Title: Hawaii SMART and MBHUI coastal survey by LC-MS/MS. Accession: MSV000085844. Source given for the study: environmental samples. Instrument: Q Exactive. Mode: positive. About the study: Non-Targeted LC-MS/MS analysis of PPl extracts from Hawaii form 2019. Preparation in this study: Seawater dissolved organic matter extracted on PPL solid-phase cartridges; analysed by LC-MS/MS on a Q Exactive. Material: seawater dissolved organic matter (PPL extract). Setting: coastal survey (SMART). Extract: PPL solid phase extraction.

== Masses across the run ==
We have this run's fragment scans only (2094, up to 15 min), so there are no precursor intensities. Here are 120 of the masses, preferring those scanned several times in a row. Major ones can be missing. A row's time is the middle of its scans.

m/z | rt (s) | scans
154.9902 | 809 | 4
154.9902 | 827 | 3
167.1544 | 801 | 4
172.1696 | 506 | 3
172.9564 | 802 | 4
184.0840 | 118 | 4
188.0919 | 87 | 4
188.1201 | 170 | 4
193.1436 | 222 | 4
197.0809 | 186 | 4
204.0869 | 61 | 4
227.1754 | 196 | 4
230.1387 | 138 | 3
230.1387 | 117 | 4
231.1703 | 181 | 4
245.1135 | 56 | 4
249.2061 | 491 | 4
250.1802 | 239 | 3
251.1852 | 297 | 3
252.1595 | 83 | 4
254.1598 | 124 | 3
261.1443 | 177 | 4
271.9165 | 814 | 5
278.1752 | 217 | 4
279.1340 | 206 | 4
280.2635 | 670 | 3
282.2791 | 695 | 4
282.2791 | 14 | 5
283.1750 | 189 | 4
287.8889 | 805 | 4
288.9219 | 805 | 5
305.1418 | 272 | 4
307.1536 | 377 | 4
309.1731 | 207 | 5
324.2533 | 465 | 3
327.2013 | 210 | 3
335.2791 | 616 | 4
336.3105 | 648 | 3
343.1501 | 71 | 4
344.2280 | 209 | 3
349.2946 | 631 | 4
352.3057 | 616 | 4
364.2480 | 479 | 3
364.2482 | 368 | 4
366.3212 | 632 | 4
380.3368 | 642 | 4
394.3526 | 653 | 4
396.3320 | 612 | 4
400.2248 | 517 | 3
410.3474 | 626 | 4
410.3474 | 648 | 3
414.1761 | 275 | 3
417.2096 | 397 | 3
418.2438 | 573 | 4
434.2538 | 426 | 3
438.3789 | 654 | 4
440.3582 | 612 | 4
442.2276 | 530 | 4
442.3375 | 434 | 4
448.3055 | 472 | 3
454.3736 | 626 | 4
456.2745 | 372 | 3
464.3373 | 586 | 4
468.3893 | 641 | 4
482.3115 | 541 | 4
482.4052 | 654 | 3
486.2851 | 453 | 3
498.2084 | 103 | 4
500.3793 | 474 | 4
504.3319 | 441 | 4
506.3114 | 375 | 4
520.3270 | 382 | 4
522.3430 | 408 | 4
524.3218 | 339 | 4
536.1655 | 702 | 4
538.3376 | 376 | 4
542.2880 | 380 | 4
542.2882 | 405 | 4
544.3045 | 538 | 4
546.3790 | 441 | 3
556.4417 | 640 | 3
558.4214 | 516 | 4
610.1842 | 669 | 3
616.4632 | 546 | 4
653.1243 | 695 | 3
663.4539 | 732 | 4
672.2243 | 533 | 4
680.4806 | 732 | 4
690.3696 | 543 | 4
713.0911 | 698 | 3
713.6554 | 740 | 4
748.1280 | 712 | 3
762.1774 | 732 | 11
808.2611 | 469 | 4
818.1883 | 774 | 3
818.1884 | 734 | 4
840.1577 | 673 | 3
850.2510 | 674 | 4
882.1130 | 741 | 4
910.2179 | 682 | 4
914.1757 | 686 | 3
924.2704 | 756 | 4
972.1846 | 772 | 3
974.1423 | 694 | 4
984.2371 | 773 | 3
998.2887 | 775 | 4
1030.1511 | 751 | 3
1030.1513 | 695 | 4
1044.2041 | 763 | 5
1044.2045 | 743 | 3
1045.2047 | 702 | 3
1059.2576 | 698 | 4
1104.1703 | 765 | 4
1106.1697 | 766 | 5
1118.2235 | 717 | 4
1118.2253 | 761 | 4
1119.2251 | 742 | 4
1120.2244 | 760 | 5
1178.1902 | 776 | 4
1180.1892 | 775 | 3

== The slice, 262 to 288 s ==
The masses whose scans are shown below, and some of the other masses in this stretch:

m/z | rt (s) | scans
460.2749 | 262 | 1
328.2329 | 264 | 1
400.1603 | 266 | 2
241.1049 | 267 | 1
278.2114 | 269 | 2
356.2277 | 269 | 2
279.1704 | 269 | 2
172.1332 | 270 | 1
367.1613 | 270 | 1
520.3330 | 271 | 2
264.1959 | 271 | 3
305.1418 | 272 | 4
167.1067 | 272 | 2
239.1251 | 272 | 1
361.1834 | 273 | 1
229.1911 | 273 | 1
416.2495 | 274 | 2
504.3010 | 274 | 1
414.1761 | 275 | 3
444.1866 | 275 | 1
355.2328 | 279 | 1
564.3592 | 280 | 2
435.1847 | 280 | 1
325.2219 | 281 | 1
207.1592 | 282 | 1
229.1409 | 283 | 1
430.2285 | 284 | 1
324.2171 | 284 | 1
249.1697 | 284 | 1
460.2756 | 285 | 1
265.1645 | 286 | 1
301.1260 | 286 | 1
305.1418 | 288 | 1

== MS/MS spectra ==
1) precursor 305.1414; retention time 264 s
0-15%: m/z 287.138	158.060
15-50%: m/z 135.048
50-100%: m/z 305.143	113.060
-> Tentative composition C14H25O5S+.
Assigned peaks:
  113.060 = C6H9O2+
  135.048 = C5H11O2S+
  305.143 = precursor

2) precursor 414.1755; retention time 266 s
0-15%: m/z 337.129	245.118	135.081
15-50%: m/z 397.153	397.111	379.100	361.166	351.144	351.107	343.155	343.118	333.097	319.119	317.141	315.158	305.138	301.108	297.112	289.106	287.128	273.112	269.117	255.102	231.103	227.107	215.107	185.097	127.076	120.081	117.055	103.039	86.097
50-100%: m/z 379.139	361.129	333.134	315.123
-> Ion formula C19H28NO9+; adduct and structure open.
Assigned peaks:
  103.039 = C4H7O3+
  117.055 = C5H9O3+
  127.076 = C7H11O2+
  135.081 = C9H11O+
  185.097 = C13H13O+
  215.107 = C14H15O2+
  227.107 = C15H15O2+
  231.103 = C14H15O3+
  245.118 = C15H17O3+
  255.102 = C16H15O3+
  269.117 = C17H17O3+
  273.112 = C16H17O4+
  287.128 = C17H19O4+
  297.112 = C18H17O4+
  301.108 = C17H17O5+
  305.138 = C17H21O5+
  315.123 = C18H19O5+
  319.119 = C17H19O6+
  333.097 = C17H17O7+
  333.134 = C18H21O6+
  337.129 = C17H21O7+ (C2H7NO2 lost)
  343.118 = C19H19O6+
  351.144 = C18H23O7+ (CH5NO2 lost)
  361.129 = C19H21O7+ (2 H2O + NH3 lost)
  379.139 = C19H23O8+ (H2O + NH3 lost)

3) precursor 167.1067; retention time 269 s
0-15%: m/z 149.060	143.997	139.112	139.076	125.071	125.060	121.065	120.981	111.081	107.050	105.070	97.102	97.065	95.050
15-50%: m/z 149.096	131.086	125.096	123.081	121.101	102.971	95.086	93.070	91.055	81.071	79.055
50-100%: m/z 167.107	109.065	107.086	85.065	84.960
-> Ion C10H15O2+, likely [M+H]+ of C10H14O2; structure open.
Assigned peaks:
  79.055 = C6H7+ (C4H8O2 lost)
  81.071 = C6H9+ (C4H6O2 lost)
  85.065 = C5H9O+ (C5H6O lost)
  91.055 = C7H7+ (C3H8O2 lost)
  93.070 = C7H9+ (C3H6O2 lost)
  95.050 = C6H7O+ (C4H8O lost)
  95.086 = C7H11+ (C3H4O2 lost)
  97.065 = C6H9O+ (C4H6O lost)
  97.102 = C7H13+ (C3H2O2 lost)
  105.070 = C8H9+ (C2H6O2 lost)
  107.050 = C7H7O+ (C3H8O lost)
  107.086 = C8H11+ (C2H4O2 lost)
  109.065 = C7H9O+ (C3H6O lost)
  111.081 = C7H11O+ (C3H4O lost)
  121.065 = C8H9O+ (C2H6O lost)
  121.101 = C9H13+ (CH2O2 lost)
  123.081 = C8H11O+ (C2H4O lost)
  125.060 = C7H9O2+ (C3H6 lost)
  125.096 = C8H13O+ (C2H2O lost)
  131.086 = C10H11+ (2 H2O lost)
  139.076 = C8H11O2+ (C2H4 lost)
  139.112 = C9H15O+ (CO lost)
  149.096 = C10H13O+ (H2O lost)
  167.107 = precursor

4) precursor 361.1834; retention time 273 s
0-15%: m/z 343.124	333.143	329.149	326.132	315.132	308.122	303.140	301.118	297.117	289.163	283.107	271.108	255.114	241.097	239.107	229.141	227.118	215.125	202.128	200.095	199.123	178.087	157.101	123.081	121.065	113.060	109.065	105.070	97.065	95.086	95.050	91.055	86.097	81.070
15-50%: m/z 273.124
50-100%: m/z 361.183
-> Ion formula C15H30NaO8+; adduct and structure open. This ion alone may not settle the call.

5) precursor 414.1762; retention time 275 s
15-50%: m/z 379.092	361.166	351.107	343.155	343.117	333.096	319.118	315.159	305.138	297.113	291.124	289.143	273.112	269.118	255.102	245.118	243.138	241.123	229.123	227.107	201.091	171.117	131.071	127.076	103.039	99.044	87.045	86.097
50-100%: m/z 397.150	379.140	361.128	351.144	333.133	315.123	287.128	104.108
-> Ion formula C19H28NO9+; adduct and structure open.
Assigned peaks:
  87.045 = C4H7O2+
  99.044 = C5H7O2+
  103.039 = C4H7O3+
  127.076 = C7H11O2+
  131.071 = C6H11O3+
  171.117 = C13H15+
  201.091 = C13H13O2+
  227.107 = C15H15O2+
  229.123 = C15H17O2+
  241.123 = C16H17O2+
  243.138 = C16H19O2+
  245.118 = C15H17O3+
  255.102 = C16H15O3+
  269.118 = C17H17O3+
  273.112 = C16H17O4+
  287.128 = C17H19O4+
  291.124 = C16H19O5+
  297.113 = C18H17O4+
  315.123 = C18H19O5+
  319.118 = C17H19O6+
  333.133 = C18H21O6+
  351.144 = C18H23O7+ (CH5NO2 lost)
  361.128 = C19H21O7+ (2 H2O + NH3 lost)
  379.140 = C19H23O8+ (H2O + NH3 lost)
  397.150 = C19H25O9+ (NH3 lost)

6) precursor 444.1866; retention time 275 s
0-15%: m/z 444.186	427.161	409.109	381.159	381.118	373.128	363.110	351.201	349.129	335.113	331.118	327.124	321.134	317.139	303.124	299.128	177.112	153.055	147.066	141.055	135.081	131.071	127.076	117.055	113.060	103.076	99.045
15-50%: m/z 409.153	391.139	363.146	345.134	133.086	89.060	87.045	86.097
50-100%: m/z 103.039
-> Ion formula C20H30NO10+; adduct and structure open.
Assigned peaks:
  87.045 = C4H7O2+
  89.060 = C4H9O2+
  99.045 = C5H7O2+
  103.039 = C4H7O3+
  103.076 = C5H11O2+
  113.060 = C6H9O2+
  117.055 = C5H9O3+
  127.076 = C7H11O2+
  131.071 = C6H11O3+
  133.086 = C6H13O3+
  135.081 = C9H11O+
  141.055 = C7H9O3+
  147.066 = C6H11O4+
  153.055 = C8H9O3+
  177.112 = C8H17O4+
  299.128 = C18H19O4+
  303.124 = C17H19O5+
  317.139 = C18H21O5+
  321.134 = C17H21O6+
  327.124 = C19H19O5+
  331.118 = C18H19O6+
  335.113 = C17H19O7+
  345.134 = C19H21O6+
  349.129 = C18H21O7+
  363.110 = C18H19O8+
  363.146 = C19H23O7+
  391.139 = C20H23O8+ (2 H2O + NH3 lost)
  427.161 = C20H27O10+ (NH3 lost)
  444.186 = precursor

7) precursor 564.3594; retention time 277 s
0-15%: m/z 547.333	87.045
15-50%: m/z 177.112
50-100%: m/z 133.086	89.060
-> Putatively dodecaethylene glycol (C24H50O13, [M+NH4]+): C(COCCOCCOCCOCCOCCOCCO)OCCOCCOCCOCCOCCO.
Assigned peaks:
  87.045 = C4H7O2+
  89.060 = C4H9O2+
  133.086 = C6H13O3+
  177.112 = C8H17O4+
  547.333 = C24H51O13+ (NH3 lost)

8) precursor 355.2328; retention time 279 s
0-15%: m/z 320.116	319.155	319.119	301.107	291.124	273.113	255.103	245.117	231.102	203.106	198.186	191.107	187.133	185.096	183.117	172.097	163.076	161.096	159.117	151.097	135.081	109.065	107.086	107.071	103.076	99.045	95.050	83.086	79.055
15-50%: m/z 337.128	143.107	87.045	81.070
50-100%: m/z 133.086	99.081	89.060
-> Ion C16H35O8+, likely [M+H]+ of C16H34O8; structure open.
Assigned peaks:
  79.055 = C6H7+
  81.070 = C6H9+
  83.086 = C6H11+
  87.045 = C4H7O2+
  89.060 = C4H9O2+
  95.050 = C6H7O+
  99.045 = C5H7O2+
  99.081 = C6H11O+
  103.076 = C5H11O2+
  107.071 = C4H11O3+
  107.086 = C8H11+
  109.065 = C7H9O+
  133.086 = C6H13O3+
  135.081 = C9H11O+
  143.107 = C8H15O2+
  151.097 = C6H15O4+
  159.117 = C12H15+
  161.096 = C11H13O+
  163.076 = C10H11O2+
  183.117 = C14H15+
  185.096 = C13H13O+
  187.133 = C10H19O3+
  191.107 = C12H15O2+

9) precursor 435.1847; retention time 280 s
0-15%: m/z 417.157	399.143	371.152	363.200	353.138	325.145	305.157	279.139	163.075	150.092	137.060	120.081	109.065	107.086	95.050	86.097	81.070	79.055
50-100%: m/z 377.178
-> Small ions: 150.092 C9H12NO+, 120.081 C8H10N+, 95.050 C6H7O+, 86.097 C5H12N+. Formula: undetermined. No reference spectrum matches.

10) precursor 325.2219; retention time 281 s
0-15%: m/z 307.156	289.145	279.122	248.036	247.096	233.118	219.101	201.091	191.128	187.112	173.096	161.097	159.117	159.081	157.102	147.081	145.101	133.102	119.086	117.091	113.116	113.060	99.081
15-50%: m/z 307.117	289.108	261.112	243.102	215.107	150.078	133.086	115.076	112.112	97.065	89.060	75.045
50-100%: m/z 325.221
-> Small ions: 133.102 C10H13+, 133.086 C6H13O3+, 119.086 C9H11+, 117.091 C6H13O2+, 115.076 C6H11O2+, 113.060 C6H9O2+, 112.112 C7H14N+, 99.081 C6H11O+, 97.065 C6H9O+, 89.060 C4H9O2+. Possible markers: 133.086 (polyethylene glycol unit), 89.060 (polyethylene glycol unit). Formula: undetermined. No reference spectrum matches.

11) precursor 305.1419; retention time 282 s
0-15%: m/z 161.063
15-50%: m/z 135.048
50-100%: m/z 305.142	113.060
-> Tentative composition C14H25O5S+.
Assigned peaks:
  113.060 = C6H9O2+
  135.048 = C5H11O2S+
  161.063 = C7H13O2S+
  305.142 = precursor

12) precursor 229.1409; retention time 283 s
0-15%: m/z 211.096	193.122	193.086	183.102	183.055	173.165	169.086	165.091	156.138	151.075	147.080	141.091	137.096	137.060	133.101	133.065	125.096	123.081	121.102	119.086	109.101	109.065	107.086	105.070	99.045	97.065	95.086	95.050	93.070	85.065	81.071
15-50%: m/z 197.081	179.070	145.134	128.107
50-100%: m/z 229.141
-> Ion formula C10H22NaO4+; adduct and structure open. This ion alone may not settle the call.

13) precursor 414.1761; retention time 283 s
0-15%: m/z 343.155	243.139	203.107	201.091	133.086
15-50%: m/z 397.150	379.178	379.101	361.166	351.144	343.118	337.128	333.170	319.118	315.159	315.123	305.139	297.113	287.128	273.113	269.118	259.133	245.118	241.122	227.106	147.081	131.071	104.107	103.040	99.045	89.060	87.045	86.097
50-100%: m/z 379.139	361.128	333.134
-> Ion formula C19H28NO9+; adduct and structure open.
Assigned peaks:
  87.045 = C4H7O2+
  89.060 = C4H9O2+
  99.045 = C5H7O2+
  103.040 = C4H7O3+
  131.071 = C6H11O3+
  133.086 = C6H13O3+
  147.081 = C10H11O+
  201.091 = C13H13O2+
  203.107 = C13H15O2+
  227.106 = C15H15O2+
  241.122 = C16H17O2+
  243.139 = C16H19O2+
  245.118 = C15H17O3+
  259.133 = C16H19O3+
  269.118 = C17H17O3+
  273.113 = C16H17O4+
  287.128 = C17H19O4+
  297.113 = C18H17O4+
  305.139 = C17H21O5+
  315.123 = C18H19O5+
  319.118 = C17H19O6+
  333.134 = C18H21O6+
  337.128 = C17H21O7+ (C2H7NO2 lost)
  343.118 = C19H19O6+
  351.144 = C18H23O7+ (CH5NO2 lost)
  361.128 = C19H21O7+ (2 H2O + NH3 lost)
  379.139 = C19H23O8+ (H2O + NH3 lost)
  397.150 = C19H25O9+ (NH3 lost)

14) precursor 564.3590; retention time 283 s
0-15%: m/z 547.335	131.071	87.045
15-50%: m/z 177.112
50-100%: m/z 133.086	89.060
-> [M+NH4]+ of dodecaethylene glycol (C24H50O13); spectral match. C(COCCOCCOCCOCCO)OCCOCCOCCOCCOCCOCCOCCO. Compound class: Organooxygen compounds.
Assigned peaks:
  87.045 = C4H7O2+
  89.060 = C4H9O2+
  131.071 = C6H11O3+
  133.086 = C6H13O3+
  177.112 = C8H17O4+
  547.335 = C24H51O13+ (NH3 lost)

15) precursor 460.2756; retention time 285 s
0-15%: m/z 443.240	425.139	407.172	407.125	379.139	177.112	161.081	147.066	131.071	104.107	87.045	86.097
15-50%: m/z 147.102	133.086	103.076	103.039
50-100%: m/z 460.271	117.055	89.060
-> Small ions: 161.081 C7H13O4+, 147.102 C7H15O3+, 133.086 C6H13O3+, 131.071 C6H11O3+, 117.055 C5H9O3+, 103.076 C5H11O2+, 103.039 C4H7O3+, 89.060 C4H9O2+, 87.045 C4H7O2+, 86.097 C5H12N+. Possible markers: 133.086 (polyethylene glycol unit), 89.060 (polyethylene glycol unit). Formula candidates: C19H42NO11+ 0.35. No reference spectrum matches.

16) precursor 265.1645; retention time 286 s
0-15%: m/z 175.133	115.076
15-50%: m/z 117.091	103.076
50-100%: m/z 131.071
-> Ion C12H25O6+, likely [M+H]+ of C12H24O6; structure open.
Assigned peaks:
  103.076 = C5H11O2+
  115.076 = C6H11O2+
  117.091 = C6H13O2+
  131.071 = C6H11O3+
  175.133 = C9H19O3+ (C3H6O3 lost)
Ranked candidates for C12H24O6 [M+H]+:
  2-[2-(2-hydroxypropoxy)propoxy]propyl 2-hydroxypropanoate, CC(O)COC(C)COC(C)COC(=O)C(C)O: 10%
  CC(O)COC(C)COC(C)COC(C)C(=O)O (in silico): 5%
  none of these: 85%

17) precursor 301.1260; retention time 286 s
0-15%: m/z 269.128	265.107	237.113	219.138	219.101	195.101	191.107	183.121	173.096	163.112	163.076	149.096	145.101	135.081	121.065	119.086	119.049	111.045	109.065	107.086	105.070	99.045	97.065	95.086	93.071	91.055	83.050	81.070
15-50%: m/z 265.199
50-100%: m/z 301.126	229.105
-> Small ions: 145.101 C11H13+, 135.081 C9H11O+, 119.086 C9H11+, 105.070 C8H9+, 93.071 C7H9+, 81.070 C6H9+. Formula: undetermined. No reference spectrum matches.

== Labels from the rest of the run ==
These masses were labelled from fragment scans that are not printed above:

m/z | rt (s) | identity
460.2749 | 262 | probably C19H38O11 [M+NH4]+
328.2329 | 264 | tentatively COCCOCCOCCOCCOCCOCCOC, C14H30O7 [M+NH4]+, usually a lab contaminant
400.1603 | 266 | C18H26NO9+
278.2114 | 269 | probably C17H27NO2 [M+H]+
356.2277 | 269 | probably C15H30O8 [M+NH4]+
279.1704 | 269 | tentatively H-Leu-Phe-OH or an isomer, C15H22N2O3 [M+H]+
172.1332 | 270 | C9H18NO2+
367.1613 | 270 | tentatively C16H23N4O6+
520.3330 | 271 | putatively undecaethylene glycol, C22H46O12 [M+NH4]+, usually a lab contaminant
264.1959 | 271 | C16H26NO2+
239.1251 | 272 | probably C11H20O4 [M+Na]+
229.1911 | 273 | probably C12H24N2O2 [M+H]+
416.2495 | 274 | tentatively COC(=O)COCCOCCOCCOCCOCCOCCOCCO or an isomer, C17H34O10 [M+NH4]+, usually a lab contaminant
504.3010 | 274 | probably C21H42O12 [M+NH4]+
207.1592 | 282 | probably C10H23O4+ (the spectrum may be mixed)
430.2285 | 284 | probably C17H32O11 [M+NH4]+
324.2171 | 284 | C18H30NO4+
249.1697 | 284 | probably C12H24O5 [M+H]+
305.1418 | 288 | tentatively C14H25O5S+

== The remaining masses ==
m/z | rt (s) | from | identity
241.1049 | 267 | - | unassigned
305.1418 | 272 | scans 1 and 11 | tentatively C14H25O5S+
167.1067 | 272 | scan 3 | probably C10H14O2 [M+H]+
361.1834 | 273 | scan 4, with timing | probably [M+Na]+ of the molecule that gives 356.2277 (C15H30O8)
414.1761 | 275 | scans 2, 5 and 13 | C19H28NO9+
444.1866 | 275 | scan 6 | C20H30NO10+
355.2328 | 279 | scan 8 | probably C16H34O8 [M+H]+
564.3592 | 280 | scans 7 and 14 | putatively dodecaethylene glycol, C24H50O13 [M+NH4]+, usually a lab contaminant
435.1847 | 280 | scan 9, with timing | probably [M+Na]+ of the molecule that gives 430.2285 (C17H32O11)
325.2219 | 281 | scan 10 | unassigned
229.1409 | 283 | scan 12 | probably C10H22NaO4+
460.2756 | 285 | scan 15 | unassigned
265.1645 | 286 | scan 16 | probably C12H24O6 [M+H]+
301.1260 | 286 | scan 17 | unassigned

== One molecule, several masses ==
- At 269 s, 2 masses probably come from one molecule, C15H30O8: 356.2277 [M+NH4]+ and 361.1834 [M+Na]+.
- At 284 s, 2 masses probably come from one molecule, C17H32O11: 430.2285 [M+NH4]+ and 435.1847 [M+Na]+.